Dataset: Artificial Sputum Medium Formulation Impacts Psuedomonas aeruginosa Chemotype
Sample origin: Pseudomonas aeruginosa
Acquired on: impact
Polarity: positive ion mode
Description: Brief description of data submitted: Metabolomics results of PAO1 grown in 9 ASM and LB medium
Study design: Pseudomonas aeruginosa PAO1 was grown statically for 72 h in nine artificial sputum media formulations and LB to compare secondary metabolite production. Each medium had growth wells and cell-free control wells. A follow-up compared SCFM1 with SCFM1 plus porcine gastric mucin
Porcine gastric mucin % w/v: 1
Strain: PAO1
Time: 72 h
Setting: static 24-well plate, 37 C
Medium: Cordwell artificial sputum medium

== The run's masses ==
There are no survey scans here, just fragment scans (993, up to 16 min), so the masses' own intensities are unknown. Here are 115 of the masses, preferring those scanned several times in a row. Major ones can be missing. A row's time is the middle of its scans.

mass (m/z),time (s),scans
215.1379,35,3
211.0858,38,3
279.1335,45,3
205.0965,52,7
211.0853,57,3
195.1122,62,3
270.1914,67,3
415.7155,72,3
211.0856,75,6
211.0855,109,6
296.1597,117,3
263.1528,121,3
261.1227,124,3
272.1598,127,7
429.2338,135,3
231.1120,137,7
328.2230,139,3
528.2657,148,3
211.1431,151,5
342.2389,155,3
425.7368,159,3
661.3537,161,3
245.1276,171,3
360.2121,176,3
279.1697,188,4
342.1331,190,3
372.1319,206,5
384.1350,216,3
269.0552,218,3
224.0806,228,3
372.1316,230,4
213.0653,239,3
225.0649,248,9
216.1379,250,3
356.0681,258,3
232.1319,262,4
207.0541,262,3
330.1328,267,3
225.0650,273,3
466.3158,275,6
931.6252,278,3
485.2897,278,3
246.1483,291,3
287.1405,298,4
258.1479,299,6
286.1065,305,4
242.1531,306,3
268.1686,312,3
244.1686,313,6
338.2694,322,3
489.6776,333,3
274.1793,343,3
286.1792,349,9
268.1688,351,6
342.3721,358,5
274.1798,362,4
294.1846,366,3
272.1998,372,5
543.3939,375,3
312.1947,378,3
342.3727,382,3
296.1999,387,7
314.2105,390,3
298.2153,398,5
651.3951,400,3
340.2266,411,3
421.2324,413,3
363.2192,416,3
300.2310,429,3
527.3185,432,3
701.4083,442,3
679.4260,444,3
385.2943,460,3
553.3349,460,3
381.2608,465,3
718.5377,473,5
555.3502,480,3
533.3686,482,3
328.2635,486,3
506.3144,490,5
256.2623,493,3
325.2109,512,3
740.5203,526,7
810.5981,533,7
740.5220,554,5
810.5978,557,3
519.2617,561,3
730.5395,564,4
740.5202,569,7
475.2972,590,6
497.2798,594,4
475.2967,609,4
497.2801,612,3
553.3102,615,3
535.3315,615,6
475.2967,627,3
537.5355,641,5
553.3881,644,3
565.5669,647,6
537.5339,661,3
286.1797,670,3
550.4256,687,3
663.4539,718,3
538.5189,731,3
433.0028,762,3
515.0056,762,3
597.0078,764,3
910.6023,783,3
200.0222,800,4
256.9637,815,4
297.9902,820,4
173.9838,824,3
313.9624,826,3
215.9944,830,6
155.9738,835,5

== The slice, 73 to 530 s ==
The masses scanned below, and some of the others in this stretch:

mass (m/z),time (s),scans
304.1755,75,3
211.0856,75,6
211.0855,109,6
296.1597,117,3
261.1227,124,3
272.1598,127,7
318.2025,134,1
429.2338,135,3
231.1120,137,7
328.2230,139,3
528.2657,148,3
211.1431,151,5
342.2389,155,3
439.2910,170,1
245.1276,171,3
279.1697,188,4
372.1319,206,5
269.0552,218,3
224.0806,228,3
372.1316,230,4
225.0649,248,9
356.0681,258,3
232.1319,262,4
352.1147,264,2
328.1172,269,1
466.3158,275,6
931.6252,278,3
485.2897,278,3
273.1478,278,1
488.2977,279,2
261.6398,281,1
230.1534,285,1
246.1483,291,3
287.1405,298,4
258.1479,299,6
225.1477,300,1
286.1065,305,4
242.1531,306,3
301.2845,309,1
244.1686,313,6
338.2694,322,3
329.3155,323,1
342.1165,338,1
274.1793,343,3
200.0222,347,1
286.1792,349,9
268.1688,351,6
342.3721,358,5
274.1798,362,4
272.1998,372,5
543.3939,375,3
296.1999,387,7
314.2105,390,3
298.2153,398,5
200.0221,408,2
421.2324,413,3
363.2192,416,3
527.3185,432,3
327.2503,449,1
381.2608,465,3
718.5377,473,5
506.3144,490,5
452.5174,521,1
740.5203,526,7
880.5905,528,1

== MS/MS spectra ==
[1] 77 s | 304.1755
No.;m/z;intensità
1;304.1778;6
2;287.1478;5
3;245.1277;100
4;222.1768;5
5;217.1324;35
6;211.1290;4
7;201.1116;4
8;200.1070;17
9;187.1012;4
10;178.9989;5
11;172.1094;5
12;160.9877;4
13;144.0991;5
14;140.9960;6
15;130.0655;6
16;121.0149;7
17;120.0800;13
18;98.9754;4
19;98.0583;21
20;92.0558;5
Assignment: Likely N=C(N)NCCCC1NC(=O)C(Cc2ccccc2)NC1=O or a close isomer (C15H21N5O2, [M+H]+). Likely class: Carboxylic acids and derivatives.
Peak assignments:
  304.1778: C15H22N5O2+ precursor
  287.1478: C15H19N4O2+ loss of NH3
  245.1277: C14H17N2O2+ loss of CH5N3
  217.1324: C13H17N2O+ loss of C2H5N3O
  200.1070: C13H14NO+ loss of C2H8N4O
  130.0655: C9H8N+ loss of C6H14N4O2
  121.0149: C4HN4O+ loss of C11H21NO
  120.0800: C8H10N+ loss of C7H12N4O2

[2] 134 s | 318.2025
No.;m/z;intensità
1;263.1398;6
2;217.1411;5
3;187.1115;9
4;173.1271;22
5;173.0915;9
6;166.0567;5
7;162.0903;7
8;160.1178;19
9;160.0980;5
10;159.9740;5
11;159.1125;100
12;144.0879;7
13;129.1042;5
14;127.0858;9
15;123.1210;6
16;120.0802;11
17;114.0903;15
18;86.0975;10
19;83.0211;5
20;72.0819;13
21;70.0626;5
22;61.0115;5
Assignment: Tentative composition C14H28N3O5+. A better scan would help confirm this.
Peak assignments:
  187.1115: C13H15O+
  173.1271: C8H17N2O2+ loss of C6H11NO3
  173.0915: C7H13N2O3+ loss of C7H15NO2
  162.0903: C10H12NO+
  159.1125: C7H15N2O2+ loss of C7H13NO3
  127.0858: C6H11N2O+ loss of C8H17NO4
  120.0802: C8H10N+
  114.0903: C6H12NO+
Structure candidates for C14H27N3O5 [M+H]+, most likely first:
  Ser-Val-Leu, CC(C)CC(NC(=O)C(NC(=O)C(N)CO)C(C)C)C(=O)O, p=10%
  Ser-Val-Ile, CCC(C)C(NC(=O)C(NC(=O)C(N)CO)C(C)C)C(=O)O, p=7%
  Val-Ser-Ile, CCC(C)C(NC(=O)C(CO)NC(=O)C(N)C(C)C)C(=O)O, p=5%
  none of these, p=78%

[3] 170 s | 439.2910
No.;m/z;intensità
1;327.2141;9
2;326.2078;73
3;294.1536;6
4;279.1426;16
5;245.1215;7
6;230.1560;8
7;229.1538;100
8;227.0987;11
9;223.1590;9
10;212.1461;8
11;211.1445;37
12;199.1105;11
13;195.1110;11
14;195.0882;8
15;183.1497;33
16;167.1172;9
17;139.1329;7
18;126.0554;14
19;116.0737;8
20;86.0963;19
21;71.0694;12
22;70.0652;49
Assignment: Ion C22H39N4O5+, likely [M+H]+ of C22H38N4O5; structure open.
Peak assignments:
  279.1426: C13H19N4O3+ loss of C9H20O2
  229.1538: C11H21N2O3+
  211.1445: C11H19N2O2+
  199.1105: C14H15O+
  195.1110: C10H15N2O2+
  183.1497: C10H19N2O+
  167.1172: C9H15N2O+
  126.0554: C6H8NO2+
  86.0963: C5H12N+
  70.0652: C4H8N+
Structure candidates for C22H38N4O5 [M+H]+, most likely first:
  CC(C)CC(N)C(=O)N1CCCC1C(=O)N1CCCC1C(=O)NC(CC(C)C)C(=O)O, p=7%
  CCC(C)C(N)C(=O)N1CCCC1C(=O)N1CCCC1C(=O)NC(C(=O)O)C(C)CC (in silico), p=4%
  CCC(C)C(N)C(=O)N1CCCC1C(=O)N1CCCC1C(=O)NC(CC(C)C)C(=O)O (in silico), p=3%
  none of these, p=86%

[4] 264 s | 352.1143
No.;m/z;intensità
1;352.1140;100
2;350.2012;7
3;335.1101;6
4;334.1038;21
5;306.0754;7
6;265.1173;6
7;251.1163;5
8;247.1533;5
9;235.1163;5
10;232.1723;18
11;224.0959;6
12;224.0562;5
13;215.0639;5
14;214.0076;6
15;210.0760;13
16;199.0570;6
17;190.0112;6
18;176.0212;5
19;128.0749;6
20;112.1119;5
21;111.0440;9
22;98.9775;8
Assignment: Tentative composition C20H18NO5+. A better scan would help confirm this.

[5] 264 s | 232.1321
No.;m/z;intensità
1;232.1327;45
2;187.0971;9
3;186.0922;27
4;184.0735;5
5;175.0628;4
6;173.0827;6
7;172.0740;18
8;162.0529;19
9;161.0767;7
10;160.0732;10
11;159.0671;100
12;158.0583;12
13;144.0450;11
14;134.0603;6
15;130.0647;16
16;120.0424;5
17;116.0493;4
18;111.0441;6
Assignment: [M+H]+ of C14H17NO2; best candidate, uncertain: 1-hydroxy-2-pentylquinolin-4-one, CCCCCc1cc(=O)c2ccccc2n1O. Likely class: Quinolines and derivatives.
Peak assignments:
  232.1327: C14H18NO2+ precursor
  186.0922: C12H12NO+ loss of C2H6O
  172.0740: C11H10NO+ loss of C3H8O
  159.0671: C10H9NO+•
  158.0583: C10H8NO+ loss of C4H10O
  144.0450: C9H6NO+ loss of C5H12O
  134.0603: C8H8NO+ loss of C6H10O
  130.0647: C9H8N+ loss of C5H10O2
  116.0493: C8H6N+ loss of C6H12O2
  111.0441: C6H7O2+ loss of C8H11N
Structure candidates for C14H17NO2 [M+H]+, most likely first:
  1-hydroxy-2-pentylquinolin-4-one, CCCCCc1cc(=O)c2ccccc2n1O, p=56%
  none of these, p=44%

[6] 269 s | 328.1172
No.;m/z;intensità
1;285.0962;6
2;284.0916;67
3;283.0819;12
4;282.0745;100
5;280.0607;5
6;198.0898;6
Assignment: Ion C18H18NO5+, likely [M+H]+ of C18H17NO5; structure open.
Peak assignments:
  284.0916: C16H14NO4+ loss of C2H4O
  283.0819: C16H13NO4+•
  282.0745: C16H12NO4+ loss of C2H6O
  280.0607: C16H10NO4+
  198.0898: C13H12NO+ loss of C5H6O4

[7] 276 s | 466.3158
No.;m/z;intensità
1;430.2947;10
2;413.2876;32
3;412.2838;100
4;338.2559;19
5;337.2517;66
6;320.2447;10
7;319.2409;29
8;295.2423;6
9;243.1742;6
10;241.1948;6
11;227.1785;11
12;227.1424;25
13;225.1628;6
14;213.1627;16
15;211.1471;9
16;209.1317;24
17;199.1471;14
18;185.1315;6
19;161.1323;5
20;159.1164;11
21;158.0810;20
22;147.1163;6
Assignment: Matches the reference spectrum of glycocholic acid. Formula C26H43NO6, ion [M+H]+, structure CC(CCC(=O)NCC(=O)O)C1CCC2C3C(O)CC4CC(O)CCC4(C)C3CC(O)C12C. Isomers are not excluded. Class: Steroids and steroid derivatives.
Peak assignments:
  430.2947: C26H40NO4+ loss of 2 H2O
  412.2838: C26H38NO3+ loss of 3 H2O
  337.2517: C24H33O+
  319.2409: C24H31+
  243.1742: C17H23O+
  241.1948: C18H25+
  227.1785: C17H23+
  227.1424: C16H19O+
  225.1628: C17H21+
  213.1627: C16H21+
  211.1471: C16H19+
  209.1317: C16H17+
  199.1471: C15H19+
  185.1315: C14H17+
  161.1323: C12H17+
  159.1164: C12H15+
  158.0810: C7H12NO3+
  147.1163: C11H15+

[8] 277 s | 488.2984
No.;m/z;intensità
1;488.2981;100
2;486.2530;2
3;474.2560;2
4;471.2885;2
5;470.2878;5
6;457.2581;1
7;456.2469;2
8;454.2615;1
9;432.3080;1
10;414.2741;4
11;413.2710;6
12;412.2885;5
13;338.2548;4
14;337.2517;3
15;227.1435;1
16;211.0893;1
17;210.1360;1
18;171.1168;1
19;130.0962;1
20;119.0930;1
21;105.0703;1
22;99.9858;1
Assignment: Comes out with scan 7, and the two masses fit one molecule, C26H43NO6, as [M+H]+ there and [M+Na]+ here. So this ion is probably C26H43NNaO6+.
Peak assignments:
  488.2981: C26H43NNaO6+ precursor
  470.2878: C26H41NNaO5+ loss of H2O
  457.2581: C25H38NaO6+ loss of CH5N
  338.2548: C16H36NO6+ loss of C10H7Na
  227.1435: C16H19O+
  171.1168: C13H15+
  105.0703: C8H9+

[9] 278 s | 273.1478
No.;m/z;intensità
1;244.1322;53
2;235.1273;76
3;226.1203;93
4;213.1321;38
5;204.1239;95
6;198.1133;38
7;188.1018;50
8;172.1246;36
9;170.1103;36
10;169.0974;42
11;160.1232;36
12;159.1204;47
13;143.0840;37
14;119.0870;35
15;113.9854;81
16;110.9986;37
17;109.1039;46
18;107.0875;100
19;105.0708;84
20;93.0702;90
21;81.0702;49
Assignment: Tentative composition C17H21O3+. Some main peaks are unassigned, so the spectrum may be mixed.

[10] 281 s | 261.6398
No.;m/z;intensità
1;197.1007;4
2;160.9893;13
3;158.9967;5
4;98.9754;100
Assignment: Reads as inorganic or metal-containing ion. A better scan would help confirm this.

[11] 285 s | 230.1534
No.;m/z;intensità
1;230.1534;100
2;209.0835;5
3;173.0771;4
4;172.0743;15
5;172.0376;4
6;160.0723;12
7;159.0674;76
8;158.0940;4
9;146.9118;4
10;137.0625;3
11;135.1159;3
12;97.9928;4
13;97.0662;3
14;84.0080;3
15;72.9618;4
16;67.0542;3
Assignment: Ion C15H20NO+, likely [M+H]+ of C15H19NO; structure open. A better scan would help confirm this.
Peak assignments:
  230.1534: C15H20NO+ precursor
  172.0743: C11H10NO+ loss of C4H10
  159.0674: C10H9NO+•
  135.1159: C10H15+ loss of C5H5NO
  67.0542: C5H7+ loss of C10H13NO
Structure candidates for C15H19NO [M+H]+, most likely first:
  2-hexyl-1H-quinolin-4-one, CCCCCCc1cc(=O)c2ccccc2[nH]1 (in silico), p=14%
  none of these, p=86%

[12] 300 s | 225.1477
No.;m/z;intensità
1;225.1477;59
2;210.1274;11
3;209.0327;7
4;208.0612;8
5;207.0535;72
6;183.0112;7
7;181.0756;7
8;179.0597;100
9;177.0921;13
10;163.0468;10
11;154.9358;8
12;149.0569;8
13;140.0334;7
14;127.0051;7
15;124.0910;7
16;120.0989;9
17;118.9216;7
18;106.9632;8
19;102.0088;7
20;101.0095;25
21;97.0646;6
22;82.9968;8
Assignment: Tentative composition C13H21O3+. A better scan would help confirm this. Some main peaks are unassigned, so the spectrum may be mixed.

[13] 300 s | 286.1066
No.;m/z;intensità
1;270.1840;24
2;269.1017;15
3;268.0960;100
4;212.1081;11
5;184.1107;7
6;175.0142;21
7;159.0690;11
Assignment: Likely Coumarin 343, O=C(O)c1cc2cc3c4c(c2oc1=O)CCCN4CCC3 (C16H15NO4, [M+H]+). Likely class: Coumarins and derivatives.
Peak assignments:
  268.0960: C16H14NO3+ loss of H2O
  184.1107: C13H14N+ loss of C3H2O4
Structure candidates for C16H15NO4 [M+H]+, most likely first:
  Coumarin 343, O=C(O)c1cc2cc3c4c(c2oc1=O)CCCN4CCC3, p=72%
  none of these, p=28%

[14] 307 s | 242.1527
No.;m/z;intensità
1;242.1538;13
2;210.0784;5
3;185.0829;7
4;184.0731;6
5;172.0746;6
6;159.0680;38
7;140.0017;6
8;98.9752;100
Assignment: Ion formula C16H20NO+; adduct and structure open. Some main peaks are unassigned, so the spectrum may be mixed.

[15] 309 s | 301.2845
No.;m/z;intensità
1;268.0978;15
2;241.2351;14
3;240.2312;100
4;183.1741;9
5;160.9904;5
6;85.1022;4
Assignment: Ion C17H37N2O2+, likely [M+H]+ of C17H36N2O2; structure open. A better scan would help confirm this.
Peak assignments:
  240.2312: C15H30NO+ loss of C2H7NO
  183.1741: C12H23O+ loss of C5H14N2O
  85.1022: C6H13+
Structure candidates, most likely first:
  lauramidopropyl dimethylamine oxide, CCCCCCCCCCCC(=O)NCCC[N+](C)(C)[O-] as [M+H]+, p=28%
  3-(dodecanoylamino)propyl-hydroxy-dimethylazanium, CCCCCCCCCCCC(=O)NCCC[N+](C)(C)O as [M]+, p=4%
  none of these, p=68%

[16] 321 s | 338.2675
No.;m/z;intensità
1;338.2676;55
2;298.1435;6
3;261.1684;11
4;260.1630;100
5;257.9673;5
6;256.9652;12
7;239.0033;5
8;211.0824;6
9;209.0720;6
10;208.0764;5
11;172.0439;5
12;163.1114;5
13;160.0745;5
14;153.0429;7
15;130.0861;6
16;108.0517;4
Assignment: Tentative composition C20H36NO3+. Some main peaks are unassigned, so the spectrum may be mixed.

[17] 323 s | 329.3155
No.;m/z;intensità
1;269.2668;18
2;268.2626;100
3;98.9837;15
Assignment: Tentatively N,N-dimethyl-3-(tetradecanoylamino)propan-1-amine oxide, CCCCCCCCCCCCCC(=O)NCCC[N+](C)(C)[O-] or a related isomer (C19H40N2O2, [M+H]+).
Peak assignments:
  268.2626: C17H34NO+ loss of C2H7NO

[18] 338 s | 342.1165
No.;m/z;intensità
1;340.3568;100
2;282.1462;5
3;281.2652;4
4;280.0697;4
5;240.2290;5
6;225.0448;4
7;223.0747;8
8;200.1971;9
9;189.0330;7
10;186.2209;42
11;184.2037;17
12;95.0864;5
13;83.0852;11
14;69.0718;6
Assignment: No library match. No confident formula. Fragments with one fitting formula: 95.0864 C7H11+, 83.0852 C6H11+.

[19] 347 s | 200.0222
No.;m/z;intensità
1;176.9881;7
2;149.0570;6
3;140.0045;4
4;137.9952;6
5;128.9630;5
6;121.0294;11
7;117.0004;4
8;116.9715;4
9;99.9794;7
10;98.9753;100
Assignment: Reads as inorganic or metal-containing ion. A better scan would help confirm this.

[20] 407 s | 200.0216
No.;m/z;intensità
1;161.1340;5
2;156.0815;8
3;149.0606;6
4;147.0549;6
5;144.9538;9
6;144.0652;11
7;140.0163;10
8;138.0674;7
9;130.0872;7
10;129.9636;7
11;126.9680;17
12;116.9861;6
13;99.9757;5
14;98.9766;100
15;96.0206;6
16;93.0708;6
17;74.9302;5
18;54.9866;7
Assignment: Reads as inorganic or metal-containing ion.

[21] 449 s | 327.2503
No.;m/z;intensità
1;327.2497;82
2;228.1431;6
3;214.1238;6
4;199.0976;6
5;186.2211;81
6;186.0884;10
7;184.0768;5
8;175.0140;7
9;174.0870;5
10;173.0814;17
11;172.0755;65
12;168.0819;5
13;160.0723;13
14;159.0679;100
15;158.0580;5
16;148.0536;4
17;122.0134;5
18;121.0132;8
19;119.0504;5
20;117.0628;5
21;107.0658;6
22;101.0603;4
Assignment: Tentative composition C22H32NO+. The selected precursor is its M+1 isotope peak.

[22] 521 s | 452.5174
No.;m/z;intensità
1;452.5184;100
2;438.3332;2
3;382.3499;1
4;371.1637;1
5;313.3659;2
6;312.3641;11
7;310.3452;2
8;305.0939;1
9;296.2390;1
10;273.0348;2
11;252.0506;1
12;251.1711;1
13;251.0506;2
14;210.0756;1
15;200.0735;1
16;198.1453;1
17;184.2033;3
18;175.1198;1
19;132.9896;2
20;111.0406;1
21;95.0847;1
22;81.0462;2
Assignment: Ion C31H66N+, likely [M]+ of C31H66N; structure open.

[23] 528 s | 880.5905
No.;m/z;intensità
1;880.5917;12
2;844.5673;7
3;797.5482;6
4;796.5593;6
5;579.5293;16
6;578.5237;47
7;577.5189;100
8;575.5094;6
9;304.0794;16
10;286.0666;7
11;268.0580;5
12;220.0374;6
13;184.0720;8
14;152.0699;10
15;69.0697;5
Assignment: Tentative composition C45H87NO13P+. Likely class: Glycerophospholipids.
Peak assignments:
  880.5917: C45H87NO13P+ precursor
  844.5673: C45H83NO11P+ loss of 2 H2O
  797.5482: C41H82O12P+ loss of C4H5NO
  577.5189: C37H69O4+
  184.0720: C5H15NO4P+
  152.0699: C8H10NO2+
  69.0697: C5H9+

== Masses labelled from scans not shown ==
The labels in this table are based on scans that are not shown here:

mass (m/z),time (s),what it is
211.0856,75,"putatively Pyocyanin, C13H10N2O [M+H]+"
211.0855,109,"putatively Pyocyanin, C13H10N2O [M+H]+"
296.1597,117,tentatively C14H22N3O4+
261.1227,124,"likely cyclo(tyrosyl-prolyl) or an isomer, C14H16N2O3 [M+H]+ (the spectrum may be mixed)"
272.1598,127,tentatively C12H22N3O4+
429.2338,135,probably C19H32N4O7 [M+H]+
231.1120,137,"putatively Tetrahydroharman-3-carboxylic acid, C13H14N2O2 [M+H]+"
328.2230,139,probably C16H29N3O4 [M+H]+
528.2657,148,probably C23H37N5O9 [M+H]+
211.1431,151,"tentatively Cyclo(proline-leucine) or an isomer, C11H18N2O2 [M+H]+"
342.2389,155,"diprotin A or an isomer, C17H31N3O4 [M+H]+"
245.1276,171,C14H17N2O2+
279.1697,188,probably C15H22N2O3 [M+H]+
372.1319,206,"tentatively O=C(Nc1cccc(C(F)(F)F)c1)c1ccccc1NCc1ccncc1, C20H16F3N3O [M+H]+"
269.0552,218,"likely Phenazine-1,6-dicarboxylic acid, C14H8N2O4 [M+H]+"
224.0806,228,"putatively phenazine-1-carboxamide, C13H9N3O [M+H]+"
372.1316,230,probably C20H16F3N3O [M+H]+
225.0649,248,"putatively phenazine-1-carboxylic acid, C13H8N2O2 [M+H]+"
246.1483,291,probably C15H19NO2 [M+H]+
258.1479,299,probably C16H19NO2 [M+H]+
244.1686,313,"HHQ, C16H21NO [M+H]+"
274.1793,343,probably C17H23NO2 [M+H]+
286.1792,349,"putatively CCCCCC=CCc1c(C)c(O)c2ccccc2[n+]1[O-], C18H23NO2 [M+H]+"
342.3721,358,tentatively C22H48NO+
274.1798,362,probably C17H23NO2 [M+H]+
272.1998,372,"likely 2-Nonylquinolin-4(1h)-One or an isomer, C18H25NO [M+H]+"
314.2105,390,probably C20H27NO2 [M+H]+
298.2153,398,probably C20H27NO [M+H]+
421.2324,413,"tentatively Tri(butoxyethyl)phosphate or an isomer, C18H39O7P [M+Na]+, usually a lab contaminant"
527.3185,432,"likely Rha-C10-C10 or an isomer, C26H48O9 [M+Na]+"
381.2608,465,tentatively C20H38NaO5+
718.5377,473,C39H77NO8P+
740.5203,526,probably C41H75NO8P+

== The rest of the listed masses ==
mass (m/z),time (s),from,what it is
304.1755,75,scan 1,"likely N=C(N)NCCCC1NC(=O)C(Cc2ccccc2)NC1=O or an isomer, C15H21N5O2 [M+H]+"
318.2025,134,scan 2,tentatively C14H28N3O5+
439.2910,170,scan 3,probably C22H38N4O5 [M+H]+
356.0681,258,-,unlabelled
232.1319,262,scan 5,"tentatively 1-hydroxy-2-pentylquinolin-4-one, C14H17NO2 [M+H]+"
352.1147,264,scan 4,tentatively C20H18NO5+
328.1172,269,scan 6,probably C18H17NO5 [M+H]+
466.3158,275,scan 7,"putatively glycocholic acid, C26H43NO6 [M+H]+"
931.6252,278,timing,probably [2M+H]+ of the molecule that gives 466.3158 (putatively glycocholic acid)
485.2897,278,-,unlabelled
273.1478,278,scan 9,tentatively C17H21O3+ (the spectrum may be mixed)
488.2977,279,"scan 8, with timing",probably [M+Na]+ of the molecule that gives 466.3158 (putatively glycocholic acid)
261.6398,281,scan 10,probably an inorganic or metal-containing ion
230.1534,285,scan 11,probably C15H19NO [M+H]+
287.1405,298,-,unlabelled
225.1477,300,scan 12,tentatively C13H21O3+ (the spectrum may be mixed)
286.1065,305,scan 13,"likely Coumarin 343, C16H15NO4 [M+H]+, usually a lab contaminant"
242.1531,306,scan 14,probably C16H20NO+ (the spectrum may be mixed)
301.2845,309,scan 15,probably C17H36N2O2 [M+H]+
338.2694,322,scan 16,tentatively C20H36NO3+ (the spectrum may be mixed)
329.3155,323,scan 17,"tentatively N,N-dimethyl-3-(tetradecanoylamino)propan-1-amine oxide or an isomer, C19H40N2O2 [M+H]+, usually a lab contaminant"
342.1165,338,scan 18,unlabelled
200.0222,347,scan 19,probably an inorganic or metal-containing ion
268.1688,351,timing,probably [M+H-H2O]+ of the molecule that gives 286.1792 (putatively CCCCCC=CCc1c(C)c(O)c2ccccc2[n+]1[O-])
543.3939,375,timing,probably [2M+H]+ of the molecule that gives 272.1998 (likely 2-Nonylquinolin-4(1h)-One or an isomer)
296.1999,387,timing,probably [M+H-H2O]+ of the molecule that gives 314.2105 (C20H27NO2)
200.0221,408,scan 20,probably an inorganic or metal-containing ion
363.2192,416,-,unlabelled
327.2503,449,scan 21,perhaps an isotope peak of C22H32NO+
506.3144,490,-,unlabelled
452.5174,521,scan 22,probably C31H66N [M]+
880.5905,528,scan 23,tentatively C45H87NO13P+

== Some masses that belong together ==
- At 275 s, 3 masses probably come from one molecule, putatively glycocholic acid (C26H43NO6): 466.3158 [M+H]+, 488.2977 [M+Na]+ and 931.6252 [2M+H]+.
- At 349 s, 2 masses probably come from one molecule, putatively CCCCCC=CCc1c(C)c(O)c2ccccc2[n+]1[O-] (C18H23NO2): 286.1792 [M+H]+ and 268.1688 [M+H-H2O]+.
- At 372 s, 2 masses probably come from one molecule, likely 2-Nonylquinolin-4(1h)-One or an isomer (C18H25NO): 272.1998 [M+H]+ and 543.3939 [2M+H]+.
- At 390 s, 2 masses probably come from one molecule, C20H27NO2: 314.2105 [M+H]+ and 296.1999 [M+H-H2O]+.